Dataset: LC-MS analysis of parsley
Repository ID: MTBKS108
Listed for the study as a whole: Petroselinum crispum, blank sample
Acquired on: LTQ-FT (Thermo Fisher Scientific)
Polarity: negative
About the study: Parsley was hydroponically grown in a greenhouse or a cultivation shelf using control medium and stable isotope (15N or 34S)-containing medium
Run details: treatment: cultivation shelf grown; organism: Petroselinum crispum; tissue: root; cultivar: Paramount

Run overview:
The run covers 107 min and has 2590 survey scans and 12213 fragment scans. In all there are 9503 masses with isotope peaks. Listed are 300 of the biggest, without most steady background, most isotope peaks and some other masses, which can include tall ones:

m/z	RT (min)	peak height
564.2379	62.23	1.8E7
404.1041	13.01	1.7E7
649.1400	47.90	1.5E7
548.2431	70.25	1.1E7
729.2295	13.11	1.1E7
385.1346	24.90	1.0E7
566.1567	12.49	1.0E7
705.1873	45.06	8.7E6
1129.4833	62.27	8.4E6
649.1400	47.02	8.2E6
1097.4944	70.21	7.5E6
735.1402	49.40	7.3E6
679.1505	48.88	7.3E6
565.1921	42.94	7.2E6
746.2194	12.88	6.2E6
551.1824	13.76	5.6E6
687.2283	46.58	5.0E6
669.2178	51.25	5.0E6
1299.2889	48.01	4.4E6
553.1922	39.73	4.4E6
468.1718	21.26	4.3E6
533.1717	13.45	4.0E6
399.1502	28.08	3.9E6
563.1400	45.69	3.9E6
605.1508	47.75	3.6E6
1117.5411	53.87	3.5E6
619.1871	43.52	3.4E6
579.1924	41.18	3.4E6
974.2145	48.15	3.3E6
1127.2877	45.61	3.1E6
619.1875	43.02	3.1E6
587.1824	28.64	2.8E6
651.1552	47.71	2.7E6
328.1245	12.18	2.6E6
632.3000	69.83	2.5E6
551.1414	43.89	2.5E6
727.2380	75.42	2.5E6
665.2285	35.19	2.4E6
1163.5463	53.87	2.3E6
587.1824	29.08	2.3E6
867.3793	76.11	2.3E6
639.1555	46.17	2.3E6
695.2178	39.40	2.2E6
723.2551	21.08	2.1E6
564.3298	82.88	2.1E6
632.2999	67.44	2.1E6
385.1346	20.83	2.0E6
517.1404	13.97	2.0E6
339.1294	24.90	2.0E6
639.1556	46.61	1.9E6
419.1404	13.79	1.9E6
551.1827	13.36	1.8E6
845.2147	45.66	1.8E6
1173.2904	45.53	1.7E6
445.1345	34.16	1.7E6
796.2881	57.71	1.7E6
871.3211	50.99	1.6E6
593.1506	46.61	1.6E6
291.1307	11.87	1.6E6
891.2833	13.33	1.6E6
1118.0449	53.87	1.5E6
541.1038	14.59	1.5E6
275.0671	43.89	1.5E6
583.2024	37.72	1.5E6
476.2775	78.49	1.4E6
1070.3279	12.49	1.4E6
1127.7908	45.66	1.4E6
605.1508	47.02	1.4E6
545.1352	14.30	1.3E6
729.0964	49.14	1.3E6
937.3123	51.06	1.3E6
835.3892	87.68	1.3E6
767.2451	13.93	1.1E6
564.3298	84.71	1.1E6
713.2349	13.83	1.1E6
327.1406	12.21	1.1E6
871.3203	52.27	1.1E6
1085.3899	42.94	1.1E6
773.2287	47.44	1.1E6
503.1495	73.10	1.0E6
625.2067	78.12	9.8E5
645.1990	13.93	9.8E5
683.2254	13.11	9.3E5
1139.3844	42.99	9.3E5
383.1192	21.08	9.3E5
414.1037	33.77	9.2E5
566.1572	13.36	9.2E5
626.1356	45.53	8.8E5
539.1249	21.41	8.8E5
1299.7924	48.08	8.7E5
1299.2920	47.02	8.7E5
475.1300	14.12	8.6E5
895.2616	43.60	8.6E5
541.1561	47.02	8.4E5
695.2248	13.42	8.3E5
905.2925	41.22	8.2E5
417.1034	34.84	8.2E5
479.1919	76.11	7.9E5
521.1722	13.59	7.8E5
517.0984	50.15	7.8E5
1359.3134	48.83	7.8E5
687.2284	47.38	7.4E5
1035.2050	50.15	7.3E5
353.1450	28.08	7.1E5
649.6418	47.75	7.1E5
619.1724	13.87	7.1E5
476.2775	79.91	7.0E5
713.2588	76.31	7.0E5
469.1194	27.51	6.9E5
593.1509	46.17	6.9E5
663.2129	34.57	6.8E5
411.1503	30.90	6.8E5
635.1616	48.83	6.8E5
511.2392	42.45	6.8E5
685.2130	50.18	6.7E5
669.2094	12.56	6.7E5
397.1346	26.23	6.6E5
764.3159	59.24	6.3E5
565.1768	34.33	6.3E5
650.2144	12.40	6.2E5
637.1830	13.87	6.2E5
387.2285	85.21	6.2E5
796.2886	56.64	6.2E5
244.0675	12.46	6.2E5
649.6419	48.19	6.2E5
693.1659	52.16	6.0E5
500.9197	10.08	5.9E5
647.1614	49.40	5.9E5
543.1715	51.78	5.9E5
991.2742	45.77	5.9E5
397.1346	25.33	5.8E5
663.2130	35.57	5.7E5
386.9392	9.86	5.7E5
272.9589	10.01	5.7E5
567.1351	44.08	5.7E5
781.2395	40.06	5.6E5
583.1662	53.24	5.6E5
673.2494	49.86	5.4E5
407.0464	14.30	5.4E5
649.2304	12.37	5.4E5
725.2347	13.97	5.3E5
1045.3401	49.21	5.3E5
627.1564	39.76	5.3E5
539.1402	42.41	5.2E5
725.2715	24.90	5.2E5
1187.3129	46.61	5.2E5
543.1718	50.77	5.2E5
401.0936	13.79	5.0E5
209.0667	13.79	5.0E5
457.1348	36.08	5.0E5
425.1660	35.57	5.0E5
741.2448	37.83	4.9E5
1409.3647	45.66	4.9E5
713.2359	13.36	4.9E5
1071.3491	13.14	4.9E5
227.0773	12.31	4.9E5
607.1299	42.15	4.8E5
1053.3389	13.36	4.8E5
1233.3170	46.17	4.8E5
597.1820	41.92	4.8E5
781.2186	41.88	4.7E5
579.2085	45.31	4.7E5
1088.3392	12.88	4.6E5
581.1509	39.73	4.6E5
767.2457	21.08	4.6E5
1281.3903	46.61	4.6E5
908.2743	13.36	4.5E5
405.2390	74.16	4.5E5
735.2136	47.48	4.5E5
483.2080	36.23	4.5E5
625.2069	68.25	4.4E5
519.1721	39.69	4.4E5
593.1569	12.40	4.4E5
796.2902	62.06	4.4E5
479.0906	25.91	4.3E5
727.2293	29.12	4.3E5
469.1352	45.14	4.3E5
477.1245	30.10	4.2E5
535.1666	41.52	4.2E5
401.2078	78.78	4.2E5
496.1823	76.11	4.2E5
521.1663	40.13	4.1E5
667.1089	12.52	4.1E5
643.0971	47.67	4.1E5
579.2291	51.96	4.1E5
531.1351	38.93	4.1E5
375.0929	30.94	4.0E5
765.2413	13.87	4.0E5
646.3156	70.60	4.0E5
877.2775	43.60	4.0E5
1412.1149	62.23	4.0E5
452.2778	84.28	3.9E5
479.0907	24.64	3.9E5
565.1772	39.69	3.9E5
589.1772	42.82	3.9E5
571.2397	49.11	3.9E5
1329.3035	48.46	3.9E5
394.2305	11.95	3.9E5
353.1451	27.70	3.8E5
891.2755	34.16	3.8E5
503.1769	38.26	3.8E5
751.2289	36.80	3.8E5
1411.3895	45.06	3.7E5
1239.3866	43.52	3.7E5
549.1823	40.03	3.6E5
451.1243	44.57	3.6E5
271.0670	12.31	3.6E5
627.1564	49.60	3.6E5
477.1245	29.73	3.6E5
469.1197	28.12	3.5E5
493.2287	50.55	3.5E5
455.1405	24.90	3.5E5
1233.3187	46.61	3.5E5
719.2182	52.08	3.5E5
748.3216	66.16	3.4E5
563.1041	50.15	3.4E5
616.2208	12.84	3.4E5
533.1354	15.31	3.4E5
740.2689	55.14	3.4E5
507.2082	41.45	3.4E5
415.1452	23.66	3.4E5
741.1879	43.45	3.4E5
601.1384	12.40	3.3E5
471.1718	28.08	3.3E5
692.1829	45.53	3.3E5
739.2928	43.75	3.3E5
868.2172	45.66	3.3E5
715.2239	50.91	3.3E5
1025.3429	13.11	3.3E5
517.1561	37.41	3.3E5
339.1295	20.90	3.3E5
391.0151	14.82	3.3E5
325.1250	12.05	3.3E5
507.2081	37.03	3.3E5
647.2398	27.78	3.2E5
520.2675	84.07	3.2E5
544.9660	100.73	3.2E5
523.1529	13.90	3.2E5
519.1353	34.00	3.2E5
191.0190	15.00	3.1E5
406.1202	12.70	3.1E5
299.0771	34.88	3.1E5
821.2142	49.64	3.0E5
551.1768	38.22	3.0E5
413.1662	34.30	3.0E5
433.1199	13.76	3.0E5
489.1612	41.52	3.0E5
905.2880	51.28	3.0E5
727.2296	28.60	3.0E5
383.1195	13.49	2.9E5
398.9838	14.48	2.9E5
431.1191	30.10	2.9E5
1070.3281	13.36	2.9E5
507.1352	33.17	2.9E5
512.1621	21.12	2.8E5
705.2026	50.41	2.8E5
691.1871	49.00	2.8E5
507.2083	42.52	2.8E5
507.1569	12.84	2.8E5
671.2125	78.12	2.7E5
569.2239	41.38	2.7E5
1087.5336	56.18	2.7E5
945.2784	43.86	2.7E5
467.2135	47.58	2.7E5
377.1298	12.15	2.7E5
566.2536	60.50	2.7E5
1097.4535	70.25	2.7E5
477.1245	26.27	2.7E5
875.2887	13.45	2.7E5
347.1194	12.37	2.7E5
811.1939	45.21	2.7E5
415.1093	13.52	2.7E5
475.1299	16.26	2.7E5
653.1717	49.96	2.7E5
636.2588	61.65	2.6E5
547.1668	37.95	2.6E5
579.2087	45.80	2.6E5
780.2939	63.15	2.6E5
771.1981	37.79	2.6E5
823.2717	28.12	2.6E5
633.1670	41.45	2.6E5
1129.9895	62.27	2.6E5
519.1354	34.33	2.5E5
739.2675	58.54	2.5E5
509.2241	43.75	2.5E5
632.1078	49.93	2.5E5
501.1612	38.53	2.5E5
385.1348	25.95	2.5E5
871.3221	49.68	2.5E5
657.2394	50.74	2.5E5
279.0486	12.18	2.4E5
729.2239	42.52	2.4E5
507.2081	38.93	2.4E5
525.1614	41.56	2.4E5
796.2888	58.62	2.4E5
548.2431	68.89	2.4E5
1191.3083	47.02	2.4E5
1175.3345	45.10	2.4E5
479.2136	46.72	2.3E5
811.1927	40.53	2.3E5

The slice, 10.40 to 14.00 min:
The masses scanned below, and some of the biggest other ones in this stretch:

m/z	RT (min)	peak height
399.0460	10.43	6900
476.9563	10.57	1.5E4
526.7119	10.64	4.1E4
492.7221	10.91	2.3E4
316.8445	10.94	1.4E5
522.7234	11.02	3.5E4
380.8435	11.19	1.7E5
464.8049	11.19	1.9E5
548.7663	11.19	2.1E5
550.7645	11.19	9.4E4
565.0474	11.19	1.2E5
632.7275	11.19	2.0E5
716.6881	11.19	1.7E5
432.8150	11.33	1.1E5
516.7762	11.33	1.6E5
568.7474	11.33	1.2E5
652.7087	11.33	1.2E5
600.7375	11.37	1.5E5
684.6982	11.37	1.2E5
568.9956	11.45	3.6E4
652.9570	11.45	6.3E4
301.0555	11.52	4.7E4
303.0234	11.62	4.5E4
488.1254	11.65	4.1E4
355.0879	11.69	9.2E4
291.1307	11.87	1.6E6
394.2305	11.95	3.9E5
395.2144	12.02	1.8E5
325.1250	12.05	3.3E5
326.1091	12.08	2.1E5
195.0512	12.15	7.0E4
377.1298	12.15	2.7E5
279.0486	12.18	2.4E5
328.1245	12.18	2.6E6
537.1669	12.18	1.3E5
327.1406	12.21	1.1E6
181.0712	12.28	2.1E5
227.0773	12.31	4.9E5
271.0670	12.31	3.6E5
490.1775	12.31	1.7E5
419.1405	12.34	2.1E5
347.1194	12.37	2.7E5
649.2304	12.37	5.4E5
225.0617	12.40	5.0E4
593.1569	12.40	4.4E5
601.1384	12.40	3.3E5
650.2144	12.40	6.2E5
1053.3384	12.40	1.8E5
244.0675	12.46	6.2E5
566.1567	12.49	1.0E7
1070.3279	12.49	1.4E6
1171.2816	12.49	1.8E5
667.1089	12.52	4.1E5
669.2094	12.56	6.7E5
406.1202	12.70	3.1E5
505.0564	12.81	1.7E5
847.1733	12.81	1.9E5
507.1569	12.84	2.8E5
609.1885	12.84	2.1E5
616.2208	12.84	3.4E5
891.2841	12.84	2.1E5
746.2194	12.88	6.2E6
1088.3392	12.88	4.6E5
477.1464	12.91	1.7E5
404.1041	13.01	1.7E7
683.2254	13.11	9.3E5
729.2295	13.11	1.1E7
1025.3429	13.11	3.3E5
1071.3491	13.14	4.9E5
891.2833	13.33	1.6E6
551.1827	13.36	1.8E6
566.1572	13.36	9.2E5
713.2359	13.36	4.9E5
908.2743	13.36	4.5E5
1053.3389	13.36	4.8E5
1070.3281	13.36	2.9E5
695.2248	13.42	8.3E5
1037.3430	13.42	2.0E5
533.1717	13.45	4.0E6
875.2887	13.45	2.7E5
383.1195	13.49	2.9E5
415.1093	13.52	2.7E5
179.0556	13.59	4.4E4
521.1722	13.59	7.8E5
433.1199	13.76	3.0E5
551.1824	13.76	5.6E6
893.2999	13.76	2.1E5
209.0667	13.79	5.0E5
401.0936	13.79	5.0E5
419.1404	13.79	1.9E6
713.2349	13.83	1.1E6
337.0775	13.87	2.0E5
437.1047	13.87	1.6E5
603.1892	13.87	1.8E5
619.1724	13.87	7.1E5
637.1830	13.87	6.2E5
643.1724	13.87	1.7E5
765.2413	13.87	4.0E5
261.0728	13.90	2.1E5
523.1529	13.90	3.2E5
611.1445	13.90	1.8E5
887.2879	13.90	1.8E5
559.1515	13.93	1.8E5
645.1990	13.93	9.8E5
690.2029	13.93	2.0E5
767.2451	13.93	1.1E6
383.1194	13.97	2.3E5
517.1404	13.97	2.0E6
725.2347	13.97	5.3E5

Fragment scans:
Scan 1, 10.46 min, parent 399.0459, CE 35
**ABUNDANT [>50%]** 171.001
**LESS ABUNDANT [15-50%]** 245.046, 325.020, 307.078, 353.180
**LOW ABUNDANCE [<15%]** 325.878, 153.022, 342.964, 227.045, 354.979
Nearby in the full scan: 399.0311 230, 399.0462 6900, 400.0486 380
Formula candidates: C12H20N2O7PS2-, score 0.16; C11H16N2O12P-, score 0.16. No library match.

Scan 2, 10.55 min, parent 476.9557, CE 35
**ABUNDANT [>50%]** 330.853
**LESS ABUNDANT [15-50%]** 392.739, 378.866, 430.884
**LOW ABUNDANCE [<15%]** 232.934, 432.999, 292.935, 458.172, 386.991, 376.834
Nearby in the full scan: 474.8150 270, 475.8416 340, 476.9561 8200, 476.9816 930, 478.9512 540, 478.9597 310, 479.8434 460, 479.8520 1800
Likely inorganic or metal-containing ion.

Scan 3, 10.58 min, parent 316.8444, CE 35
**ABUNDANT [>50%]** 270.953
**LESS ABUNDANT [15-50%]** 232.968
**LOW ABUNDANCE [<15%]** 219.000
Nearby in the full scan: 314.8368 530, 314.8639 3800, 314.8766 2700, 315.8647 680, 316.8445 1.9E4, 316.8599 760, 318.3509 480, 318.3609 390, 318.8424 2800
Likely inorganic or metal-containing ion.

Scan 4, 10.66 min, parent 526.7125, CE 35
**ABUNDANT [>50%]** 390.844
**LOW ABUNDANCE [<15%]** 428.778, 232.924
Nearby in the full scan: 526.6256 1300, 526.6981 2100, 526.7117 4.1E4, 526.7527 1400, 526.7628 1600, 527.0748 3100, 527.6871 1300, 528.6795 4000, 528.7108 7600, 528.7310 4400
Likely inorganic or metal-containing ion.

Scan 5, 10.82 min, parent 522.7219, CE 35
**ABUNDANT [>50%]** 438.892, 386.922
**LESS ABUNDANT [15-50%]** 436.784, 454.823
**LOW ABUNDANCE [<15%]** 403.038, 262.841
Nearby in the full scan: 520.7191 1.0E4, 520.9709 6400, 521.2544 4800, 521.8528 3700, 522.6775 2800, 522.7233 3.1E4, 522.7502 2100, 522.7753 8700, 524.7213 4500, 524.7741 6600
Likely inorganic or metal-containing ion.

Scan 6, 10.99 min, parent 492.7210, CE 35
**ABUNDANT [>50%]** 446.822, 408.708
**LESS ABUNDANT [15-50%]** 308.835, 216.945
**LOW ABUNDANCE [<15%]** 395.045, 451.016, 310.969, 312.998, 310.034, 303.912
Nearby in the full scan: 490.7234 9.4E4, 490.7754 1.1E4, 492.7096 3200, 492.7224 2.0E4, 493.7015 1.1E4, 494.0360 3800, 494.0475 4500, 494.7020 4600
Likely inorganic or metal-containing ion.

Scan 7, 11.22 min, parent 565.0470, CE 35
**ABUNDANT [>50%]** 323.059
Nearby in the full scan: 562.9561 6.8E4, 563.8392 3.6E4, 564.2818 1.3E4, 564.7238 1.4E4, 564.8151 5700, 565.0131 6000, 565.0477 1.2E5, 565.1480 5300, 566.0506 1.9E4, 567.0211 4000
Ion formula probably C15H23N2O17P2-.
Chance of each structure for C15H24N2O17P2 [M-H]-: 0.47 Uridine diphosphate glucose, O=c1nc(O)ccn1C1OC(COP(=O)(O)OP(=O)(O)OC2OC(CO)C(O)C(O)C2O)C(O)C1O; 0.53 something else
Assigned peaks: 323.059 = C6H15N2O13-

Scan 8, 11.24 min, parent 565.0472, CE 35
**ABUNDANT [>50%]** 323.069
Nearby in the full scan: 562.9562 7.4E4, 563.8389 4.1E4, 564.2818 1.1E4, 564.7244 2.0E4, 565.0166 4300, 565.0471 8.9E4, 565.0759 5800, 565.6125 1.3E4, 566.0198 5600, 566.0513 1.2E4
Ion formula probably C15H23N2O17P2-.
Chance of each structure for C15H24N2O17P2 [M-H]-: 0.13 Uridine diphosphate glucose, O=c1nc(O)ccn1C1OC(COP(=O)(O)OP(=O)(O)OC2OC(CO)C(O)C(O)C2O)C(O)C1O; 0.03 O=c1ccn(C2OC(COP(=O)(O)OP(=O)(O)OC3OC(C(O)CO)C(O)C3O)C(O)C2O)c(=O)[nH]1; 0.84 something else

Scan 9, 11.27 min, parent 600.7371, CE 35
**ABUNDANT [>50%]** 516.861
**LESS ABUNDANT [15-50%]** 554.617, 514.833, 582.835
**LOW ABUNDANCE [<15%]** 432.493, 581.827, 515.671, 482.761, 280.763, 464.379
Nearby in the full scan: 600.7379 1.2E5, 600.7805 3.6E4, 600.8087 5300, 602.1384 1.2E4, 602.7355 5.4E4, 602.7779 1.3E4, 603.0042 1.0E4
Likely inorganic or metal-containing ion.

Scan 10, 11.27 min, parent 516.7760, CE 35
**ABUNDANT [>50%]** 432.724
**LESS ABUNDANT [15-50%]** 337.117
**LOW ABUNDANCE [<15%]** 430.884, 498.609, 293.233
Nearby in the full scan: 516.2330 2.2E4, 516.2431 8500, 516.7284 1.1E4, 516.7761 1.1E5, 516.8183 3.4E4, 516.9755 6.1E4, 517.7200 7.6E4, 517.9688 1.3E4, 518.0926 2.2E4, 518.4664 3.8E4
Likely inorganic or metal-containing ion. The spectrum may be mixed.

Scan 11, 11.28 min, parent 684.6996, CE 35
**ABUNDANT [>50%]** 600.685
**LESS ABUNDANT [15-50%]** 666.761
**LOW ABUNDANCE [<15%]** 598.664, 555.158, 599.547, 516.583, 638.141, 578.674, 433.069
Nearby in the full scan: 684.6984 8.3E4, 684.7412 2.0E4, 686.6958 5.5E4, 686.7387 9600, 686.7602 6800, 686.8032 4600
Likely inorganic or metal-containing ion.

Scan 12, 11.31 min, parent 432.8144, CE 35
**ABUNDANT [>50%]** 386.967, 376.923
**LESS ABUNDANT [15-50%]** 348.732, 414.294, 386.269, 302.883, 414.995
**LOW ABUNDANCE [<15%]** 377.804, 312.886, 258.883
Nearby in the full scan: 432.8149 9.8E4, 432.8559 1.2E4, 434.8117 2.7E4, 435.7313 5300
Likely inorganic or metal-containing ion.

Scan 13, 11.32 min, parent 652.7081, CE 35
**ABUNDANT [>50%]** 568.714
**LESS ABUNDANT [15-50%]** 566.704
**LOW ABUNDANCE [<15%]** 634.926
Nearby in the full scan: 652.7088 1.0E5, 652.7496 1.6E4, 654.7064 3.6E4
Likely inorganic or metal-containing ion.

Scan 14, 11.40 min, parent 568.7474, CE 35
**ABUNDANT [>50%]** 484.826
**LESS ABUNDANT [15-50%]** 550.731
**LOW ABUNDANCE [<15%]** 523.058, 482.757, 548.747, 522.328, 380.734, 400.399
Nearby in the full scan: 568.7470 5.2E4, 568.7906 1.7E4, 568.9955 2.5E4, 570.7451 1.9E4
Likely inorganic or metal-containing ion.

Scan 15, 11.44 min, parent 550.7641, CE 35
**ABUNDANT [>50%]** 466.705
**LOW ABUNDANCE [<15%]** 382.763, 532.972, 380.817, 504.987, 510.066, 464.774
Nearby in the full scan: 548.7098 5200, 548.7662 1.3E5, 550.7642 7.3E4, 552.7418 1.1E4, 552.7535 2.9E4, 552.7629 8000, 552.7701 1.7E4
Likely inorganic or metal-containing ion.

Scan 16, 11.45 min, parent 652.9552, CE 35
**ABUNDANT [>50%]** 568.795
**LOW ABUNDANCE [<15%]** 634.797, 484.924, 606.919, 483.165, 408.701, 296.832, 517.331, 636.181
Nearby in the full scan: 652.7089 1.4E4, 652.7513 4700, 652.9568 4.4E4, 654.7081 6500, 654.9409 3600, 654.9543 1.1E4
Likely inorganic or metal-containing ion.

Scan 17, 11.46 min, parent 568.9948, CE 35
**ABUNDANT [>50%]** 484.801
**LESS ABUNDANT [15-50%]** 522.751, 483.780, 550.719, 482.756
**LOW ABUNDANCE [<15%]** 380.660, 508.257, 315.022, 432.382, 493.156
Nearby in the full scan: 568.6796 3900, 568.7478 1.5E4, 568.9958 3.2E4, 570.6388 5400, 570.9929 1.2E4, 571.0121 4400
Likely inorganic or metal-containing ion.

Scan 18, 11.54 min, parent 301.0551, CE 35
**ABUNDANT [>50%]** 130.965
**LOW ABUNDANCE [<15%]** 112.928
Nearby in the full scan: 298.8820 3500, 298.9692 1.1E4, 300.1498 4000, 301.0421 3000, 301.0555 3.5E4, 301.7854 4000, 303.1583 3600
Likely inorganic or metal-containing ion.

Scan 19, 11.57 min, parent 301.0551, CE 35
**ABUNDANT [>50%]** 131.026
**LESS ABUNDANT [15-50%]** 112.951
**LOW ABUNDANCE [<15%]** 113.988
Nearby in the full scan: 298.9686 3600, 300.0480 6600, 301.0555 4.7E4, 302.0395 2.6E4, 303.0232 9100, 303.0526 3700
Formula candidates: C16H11ClFN2O-, score 0.64. If right, neutral C16H12ClFN2O, [M-H]-. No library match.

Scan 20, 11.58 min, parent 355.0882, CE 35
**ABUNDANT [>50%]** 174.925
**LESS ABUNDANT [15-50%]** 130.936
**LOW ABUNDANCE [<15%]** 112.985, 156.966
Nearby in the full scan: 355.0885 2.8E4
Ion formula C12H19O12-; adduct and structure open. This scan alone may not settle the call. Much of the strong signal is not assigned to this ion.

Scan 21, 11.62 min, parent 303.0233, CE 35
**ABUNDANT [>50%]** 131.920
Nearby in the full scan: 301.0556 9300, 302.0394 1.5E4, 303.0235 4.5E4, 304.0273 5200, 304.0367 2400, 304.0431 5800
Likely inorganic or metal-containing ion.

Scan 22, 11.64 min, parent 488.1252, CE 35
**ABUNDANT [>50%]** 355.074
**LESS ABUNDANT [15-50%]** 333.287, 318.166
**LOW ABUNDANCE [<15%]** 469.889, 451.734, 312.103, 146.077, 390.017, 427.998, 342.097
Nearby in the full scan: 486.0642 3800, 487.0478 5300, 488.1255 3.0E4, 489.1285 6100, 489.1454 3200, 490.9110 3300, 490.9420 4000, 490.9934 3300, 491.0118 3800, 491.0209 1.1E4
Formula candidates: C24H21F3N3O3S-, score 0.48. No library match.

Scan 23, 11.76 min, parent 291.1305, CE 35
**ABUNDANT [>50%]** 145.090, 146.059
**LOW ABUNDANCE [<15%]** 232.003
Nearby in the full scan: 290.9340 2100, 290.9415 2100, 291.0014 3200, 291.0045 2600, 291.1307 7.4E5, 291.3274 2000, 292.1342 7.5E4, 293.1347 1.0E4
Formula candidates: C10H19N4O6-, score 0.79. If right, neutral C10H20N4O6, [M-H]-. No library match.

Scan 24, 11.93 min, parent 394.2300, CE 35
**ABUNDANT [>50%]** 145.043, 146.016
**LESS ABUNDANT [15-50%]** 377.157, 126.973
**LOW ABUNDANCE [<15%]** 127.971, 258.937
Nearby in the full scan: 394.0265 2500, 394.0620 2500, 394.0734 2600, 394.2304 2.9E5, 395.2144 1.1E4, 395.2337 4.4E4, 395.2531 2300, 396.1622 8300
Formula candidates: C17H37N3O3PS-, score 0.23. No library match.

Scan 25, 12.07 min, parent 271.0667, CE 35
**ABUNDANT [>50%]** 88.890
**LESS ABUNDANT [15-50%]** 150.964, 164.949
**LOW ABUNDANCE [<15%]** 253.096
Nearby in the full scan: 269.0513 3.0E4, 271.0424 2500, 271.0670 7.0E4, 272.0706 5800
Ion formula C8H15O10-; adduct and structure open. This ion alone may not settle the call. Much of the strong signal is not assigned to this ion.

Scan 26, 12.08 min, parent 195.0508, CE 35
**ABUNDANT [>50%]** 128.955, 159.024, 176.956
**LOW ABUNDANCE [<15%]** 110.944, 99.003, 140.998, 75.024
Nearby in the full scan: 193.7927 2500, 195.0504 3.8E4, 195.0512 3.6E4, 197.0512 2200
Ion formula probably C6H11O7-. This scan alone may not settle the call. Much of the strong signal is not assigned to this ion. The spectrum may be mixed.

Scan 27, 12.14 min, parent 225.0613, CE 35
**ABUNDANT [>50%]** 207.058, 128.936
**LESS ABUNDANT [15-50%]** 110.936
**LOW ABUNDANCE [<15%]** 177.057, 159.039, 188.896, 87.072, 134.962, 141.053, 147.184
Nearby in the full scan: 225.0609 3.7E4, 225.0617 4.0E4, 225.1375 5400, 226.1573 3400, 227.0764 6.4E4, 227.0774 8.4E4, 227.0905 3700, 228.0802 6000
Ion formula C7H13O8-; adduct and structure open. This scan alone may not settle the call. Much of the strong signal is not assigned to this ion. The spectrum may be mixed.

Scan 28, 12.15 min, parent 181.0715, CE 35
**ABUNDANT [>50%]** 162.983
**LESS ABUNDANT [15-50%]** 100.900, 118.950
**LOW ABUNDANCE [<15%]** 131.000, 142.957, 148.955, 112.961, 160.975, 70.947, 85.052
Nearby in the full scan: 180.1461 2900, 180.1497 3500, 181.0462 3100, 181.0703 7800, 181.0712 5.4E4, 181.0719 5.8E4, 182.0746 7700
Ion formula probably C6H13O6-. This scan alone may not settle the call. Much of the strong signal is not assigned to this ion. The spectrum may be mixed.

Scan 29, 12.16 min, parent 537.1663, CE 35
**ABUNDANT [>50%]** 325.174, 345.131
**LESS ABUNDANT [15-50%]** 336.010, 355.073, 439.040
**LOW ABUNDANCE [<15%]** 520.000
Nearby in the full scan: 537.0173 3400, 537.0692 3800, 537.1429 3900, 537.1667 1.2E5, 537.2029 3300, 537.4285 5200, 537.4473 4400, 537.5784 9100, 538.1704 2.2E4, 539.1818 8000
Formula candidates: C23H29N4O9S-, score 0.14. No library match.

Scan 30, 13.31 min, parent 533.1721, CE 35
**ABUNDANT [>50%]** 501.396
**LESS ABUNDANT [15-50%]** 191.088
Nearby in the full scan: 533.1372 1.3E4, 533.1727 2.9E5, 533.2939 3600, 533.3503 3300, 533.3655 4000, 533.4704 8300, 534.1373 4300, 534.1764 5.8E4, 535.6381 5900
Ion formula probably C19H33O17-. This scan alone may not settle the call. Much of the strong signal is not assigned to this ion.

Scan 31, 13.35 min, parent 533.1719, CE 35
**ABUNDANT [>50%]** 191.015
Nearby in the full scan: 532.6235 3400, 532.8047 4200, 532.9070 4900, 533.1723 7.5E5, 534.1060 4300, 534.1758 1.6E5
Ion formula probably C19H33O17-. This scan alone may not settle the call.

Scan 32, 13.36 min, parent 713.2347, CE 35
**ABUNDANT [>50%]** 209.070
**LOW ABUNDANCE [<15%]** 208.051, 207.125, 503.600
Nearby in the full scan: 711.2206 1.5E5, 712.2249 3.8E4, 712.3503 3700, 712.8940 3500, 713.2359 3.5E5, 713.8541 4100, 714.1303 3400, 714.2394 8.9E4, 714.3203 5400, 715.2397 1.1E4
Ion formula probably C25H45O23-. This ion alone may not settle the call. Much of the strong signal is not assigned to this ion.

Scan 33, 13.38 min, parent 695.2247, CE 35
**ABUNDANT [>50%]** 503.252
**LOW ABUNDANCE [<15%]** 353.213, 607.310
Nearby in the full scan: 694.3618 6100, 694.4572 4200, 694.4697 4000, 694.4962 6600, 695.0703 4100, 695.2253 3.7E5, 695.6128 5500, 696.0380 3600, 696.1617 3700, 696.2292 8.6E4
Ion formula probably C25H43O22-. This scan alone may not settle the call.

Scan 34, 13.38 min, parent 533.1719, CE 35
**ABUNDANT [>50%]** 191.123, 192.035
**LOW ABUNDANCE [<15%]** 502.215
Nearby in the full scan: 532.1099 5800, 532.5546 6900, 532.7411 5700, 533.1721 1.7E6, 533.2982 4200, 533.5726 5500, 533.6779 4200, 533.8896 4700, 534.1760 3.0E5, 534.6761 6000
Ion formula probably C19H33O17-. This scan alone may not settle the call. Much of the strong signal is not assigned to this ion.

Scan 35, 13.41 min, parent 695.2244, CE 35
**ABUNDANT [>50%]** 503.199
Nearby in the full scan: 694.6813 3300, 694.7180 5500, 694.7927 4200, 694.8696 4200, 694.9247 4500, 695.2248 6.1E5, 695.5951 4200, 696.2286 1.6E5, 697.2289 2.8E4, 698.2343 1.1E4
Ion formula probably C25H43O22-.
Assigned peaks: 503.199 = C19H35O15-

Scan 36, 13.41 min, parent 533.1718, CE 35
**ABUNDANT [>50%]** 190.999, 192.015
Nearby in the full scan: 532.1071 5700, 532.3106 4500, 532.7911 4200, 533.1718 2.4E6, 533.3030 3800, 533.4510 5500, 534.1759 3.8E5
Ion formula probably C19H33O17-. This scan alone may not settle the call.
Chance of each structure: 0.03 Glycan 3-Fucosyllactose, CC1OC(OC2C(O)C(O)OC(CO)C2OC2OC(CO)C(O)C(O)C2O)C(O)C(O)C1O as [M+HCOO]-; 0.03 OCC(O)C1OC(O)C(O)C(OC2OC(CO)C(OC3OC(CO)C(O)C(O)C3O)C(O)C2O)C1O as [M-H]-; 0.03 OCC(O)C1OC(OCC2OC(OC3C(O)OC(CO)C(O)C3O)C(O)C(O)C2O)C(O)C(O)C1O as [M-H]-; 0.03 OCC(O)C1OC(OCC2OC(O)C(O)C(O)C2O)C(O)C(O)C1OC1OC(CO)C(O)C(O)C1O as [M-H]-; 0.88 something else

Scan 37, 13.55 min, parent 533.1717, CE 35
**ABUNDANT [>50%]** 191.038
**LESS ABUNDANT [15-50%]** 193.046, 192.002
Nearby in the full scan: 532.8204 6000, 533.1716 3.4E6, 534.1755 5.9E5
Ion formula probably C19H33O17-. This scan alone may not settle the call. Much of the strong signal is not assigned to this ion.

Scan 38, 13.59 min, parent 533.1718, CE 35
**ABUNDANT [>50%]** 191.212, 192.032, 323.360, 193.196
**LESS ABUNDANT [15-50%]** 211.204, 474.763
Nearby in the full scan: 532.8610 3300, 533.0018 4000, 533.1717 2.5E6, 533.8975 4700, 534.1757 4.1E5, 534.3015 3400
Ion formula probably C19H33O17-. This scan alone may not settle the call. Much of the strong signal is not assigned to this ion.

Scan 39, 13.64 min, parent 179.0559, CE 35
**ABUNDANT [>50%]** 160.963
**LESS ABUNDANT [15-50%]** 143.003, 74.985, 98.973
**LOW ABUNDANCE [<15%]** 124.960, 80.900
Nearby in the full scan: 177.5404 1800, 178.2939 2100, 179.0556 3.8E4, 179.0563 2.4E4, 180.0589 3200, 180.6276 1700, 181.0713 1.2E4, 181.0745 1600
Ion formula probably C6H11O6-. Much of the strong signal is not assigned to this ion.

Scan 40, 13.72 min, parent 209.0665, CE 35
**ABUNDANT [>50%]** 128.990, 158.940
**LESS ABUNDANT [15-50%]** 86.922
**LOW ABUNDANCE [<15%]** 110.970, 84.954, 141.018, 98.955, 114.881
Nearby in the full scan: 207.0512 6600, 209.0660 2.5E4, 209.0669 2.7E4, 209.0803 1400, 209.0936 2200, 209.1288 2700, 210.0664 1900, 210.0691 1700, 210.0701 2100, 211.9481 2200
Ion formula probably C7H13O7-. This scan alone may not settle the call. Much of the strong signal is not assigned to this ion. The spectrum may be mixed.

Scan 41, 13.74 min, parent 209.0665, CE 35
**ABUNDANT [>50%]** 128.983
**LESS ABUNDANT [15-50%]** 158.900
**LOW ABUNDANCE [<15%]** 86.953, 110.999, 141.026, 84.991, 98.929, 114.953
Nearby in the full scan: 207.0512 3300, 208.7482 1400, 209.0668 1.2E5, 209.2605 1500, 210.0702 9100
Ion formula C7H13O7-; adduct and structure open.
Assigned peaks: 128.983 = C4HO5-

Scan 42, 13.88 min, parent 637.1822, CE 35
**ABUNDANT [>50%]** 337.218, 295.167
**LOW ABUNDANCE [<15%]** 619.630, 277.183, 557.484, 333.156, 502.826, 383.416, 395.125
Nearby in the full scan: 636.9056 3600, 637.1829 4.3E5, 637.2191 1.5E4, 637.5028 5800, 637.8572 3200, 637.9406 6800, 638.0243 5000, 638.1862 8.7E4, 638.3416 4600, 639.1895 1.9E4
Formula candidates: C35H29N2O10-, score 0.39. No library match.

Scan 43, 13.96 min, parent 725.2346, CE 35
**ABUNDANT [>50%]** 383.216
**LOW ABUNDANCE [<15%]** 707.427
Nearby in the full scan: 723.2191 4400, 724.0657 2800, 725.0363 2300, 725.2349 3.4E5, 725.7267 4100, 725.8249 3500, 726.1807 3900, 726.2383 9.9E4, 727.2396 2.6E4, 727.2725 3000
Formula candidates: C37H42O13P-, score 0.24; C39H37N2O12-, score 0.23. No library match.

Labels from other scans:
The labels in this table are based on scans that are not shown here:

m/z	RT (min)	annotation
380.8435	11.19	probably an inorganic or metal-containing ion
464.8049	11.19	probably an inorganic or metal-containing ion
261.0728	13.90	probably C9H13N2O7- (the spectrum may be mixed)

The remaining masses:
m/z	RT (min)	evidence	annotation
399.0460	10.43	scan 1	not assigned
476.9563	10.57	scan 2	probably an inorganic or metal-containing ion
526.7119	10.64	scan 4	probably an inorganic or metal-containing ion
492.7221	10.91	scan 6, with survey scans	probably an isotope peak of 490.7236
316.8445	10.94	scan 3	probably an inorganic or metal-containing ion
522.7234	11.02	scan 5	probably an inorganic or metal-containing ion
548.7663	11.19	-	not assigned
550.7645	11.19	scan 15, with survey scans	probably an isotope peak of 548.7663
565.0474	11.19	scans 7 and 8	tentatively C15H23N2O17P2-
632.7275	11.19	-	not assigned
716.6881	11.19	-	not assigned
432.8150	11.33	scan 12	probably an inorganic or metal-containing ion
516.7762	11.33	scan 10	probably an inorganic or metal-containing ion
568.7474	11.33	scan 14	probably an inorganic or metal-containing ion
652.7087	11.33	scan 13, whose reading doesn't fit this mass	not assigned
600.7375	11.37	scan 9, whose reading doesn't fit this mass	not assigned
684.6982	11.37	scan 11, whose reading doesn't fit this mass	not assigned
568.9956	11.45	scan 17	probably an inorganic or metal-containing ion
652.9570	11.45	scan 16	probably an inorganic or metal-containing ion
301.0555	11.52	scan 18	probably an inorganic or metal-containing ion
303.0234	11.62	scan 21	probably an inorganic or metal-containing ion
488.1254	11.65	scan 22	not assigned
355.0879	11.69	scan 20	probably C12H19O12- (the spectrum may be mixed)
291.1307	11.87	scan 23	not assigned
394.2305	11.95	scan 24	not assigned
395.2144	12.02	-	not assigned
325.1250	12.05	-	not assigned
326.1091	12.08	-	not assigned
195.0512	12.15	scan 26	tentatively C6H11O7- (the spectrum may be mixed)
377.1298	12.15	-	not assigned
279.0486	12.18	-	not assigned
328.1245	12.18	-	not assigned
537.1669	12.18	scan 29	not assigned
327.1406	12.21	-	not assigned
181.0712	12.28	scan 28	tentatively C6H13O6- (the spectrum may be mixed)
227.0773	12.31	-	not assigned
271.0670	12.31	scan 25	probably C8H15O10- (the spectrum may be mixed)
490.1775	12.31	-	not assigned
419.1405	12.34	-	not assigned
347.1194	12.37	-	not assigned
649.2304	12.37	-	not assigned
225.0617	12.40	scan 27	probably C7H13O8- (the spectrum may be mixed)
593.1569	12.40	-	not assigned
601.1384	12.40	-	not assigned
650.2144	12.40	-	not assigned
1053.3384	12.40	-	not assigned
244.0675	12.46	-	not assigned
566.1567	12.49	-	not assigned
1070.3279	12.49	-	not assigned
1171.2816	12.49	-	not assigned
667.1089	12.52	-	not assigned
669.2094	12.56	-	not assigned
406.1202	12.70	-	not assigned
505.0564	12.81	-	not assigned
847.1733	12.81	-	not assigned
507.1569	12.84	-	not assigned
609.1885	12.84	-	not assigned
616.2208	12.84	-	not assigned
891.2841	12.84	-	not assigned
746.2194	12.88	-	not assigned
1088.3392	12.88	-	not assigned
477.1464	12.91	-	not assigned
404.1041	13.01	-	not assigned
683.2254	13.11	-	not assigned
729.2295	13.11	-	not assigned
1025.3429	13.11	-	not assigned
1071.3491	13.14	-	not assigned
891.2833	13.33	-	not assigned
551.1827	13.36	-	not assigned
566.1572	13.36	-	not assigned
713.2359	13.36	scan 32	tentatively C25H45O23- (the spectrum may be mixed)
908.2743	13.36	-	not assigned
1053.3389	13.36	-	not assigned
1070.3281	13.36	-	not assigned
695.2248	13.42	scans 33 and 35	tentatively C25H43O22-
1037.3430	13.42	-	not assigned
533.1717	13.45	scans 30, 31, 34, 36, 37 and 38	tentatively C19H33O17- (the spectrum may be mixed)
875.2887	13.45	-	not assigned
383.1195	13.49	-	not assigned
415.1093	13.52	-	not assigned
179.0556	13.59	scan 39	tentatively C6H11O6- (the spectrum may be mixed)
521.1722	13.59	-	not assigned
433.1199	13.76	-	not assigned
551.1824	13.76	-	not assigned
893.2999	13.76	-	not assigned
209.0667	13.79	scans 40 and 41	tentatively C7H13O7- (the spectrum may be mixed)
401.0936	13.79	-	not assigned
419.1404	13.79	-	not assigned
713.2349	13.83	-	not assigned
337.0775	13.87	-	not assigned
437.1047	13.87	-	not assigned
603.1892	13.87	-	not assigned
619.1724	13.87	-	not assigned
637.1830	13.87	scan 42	not assigned
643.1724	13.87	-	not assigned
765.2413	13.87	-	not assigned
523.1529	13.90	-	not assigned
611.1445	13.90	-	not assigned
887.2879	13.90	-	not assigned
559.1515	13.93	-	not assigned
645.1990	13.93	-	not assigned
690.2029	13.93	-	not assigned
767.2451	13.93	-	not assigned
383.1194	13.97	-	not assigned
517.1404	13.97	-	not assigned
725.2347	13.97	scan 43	not assigned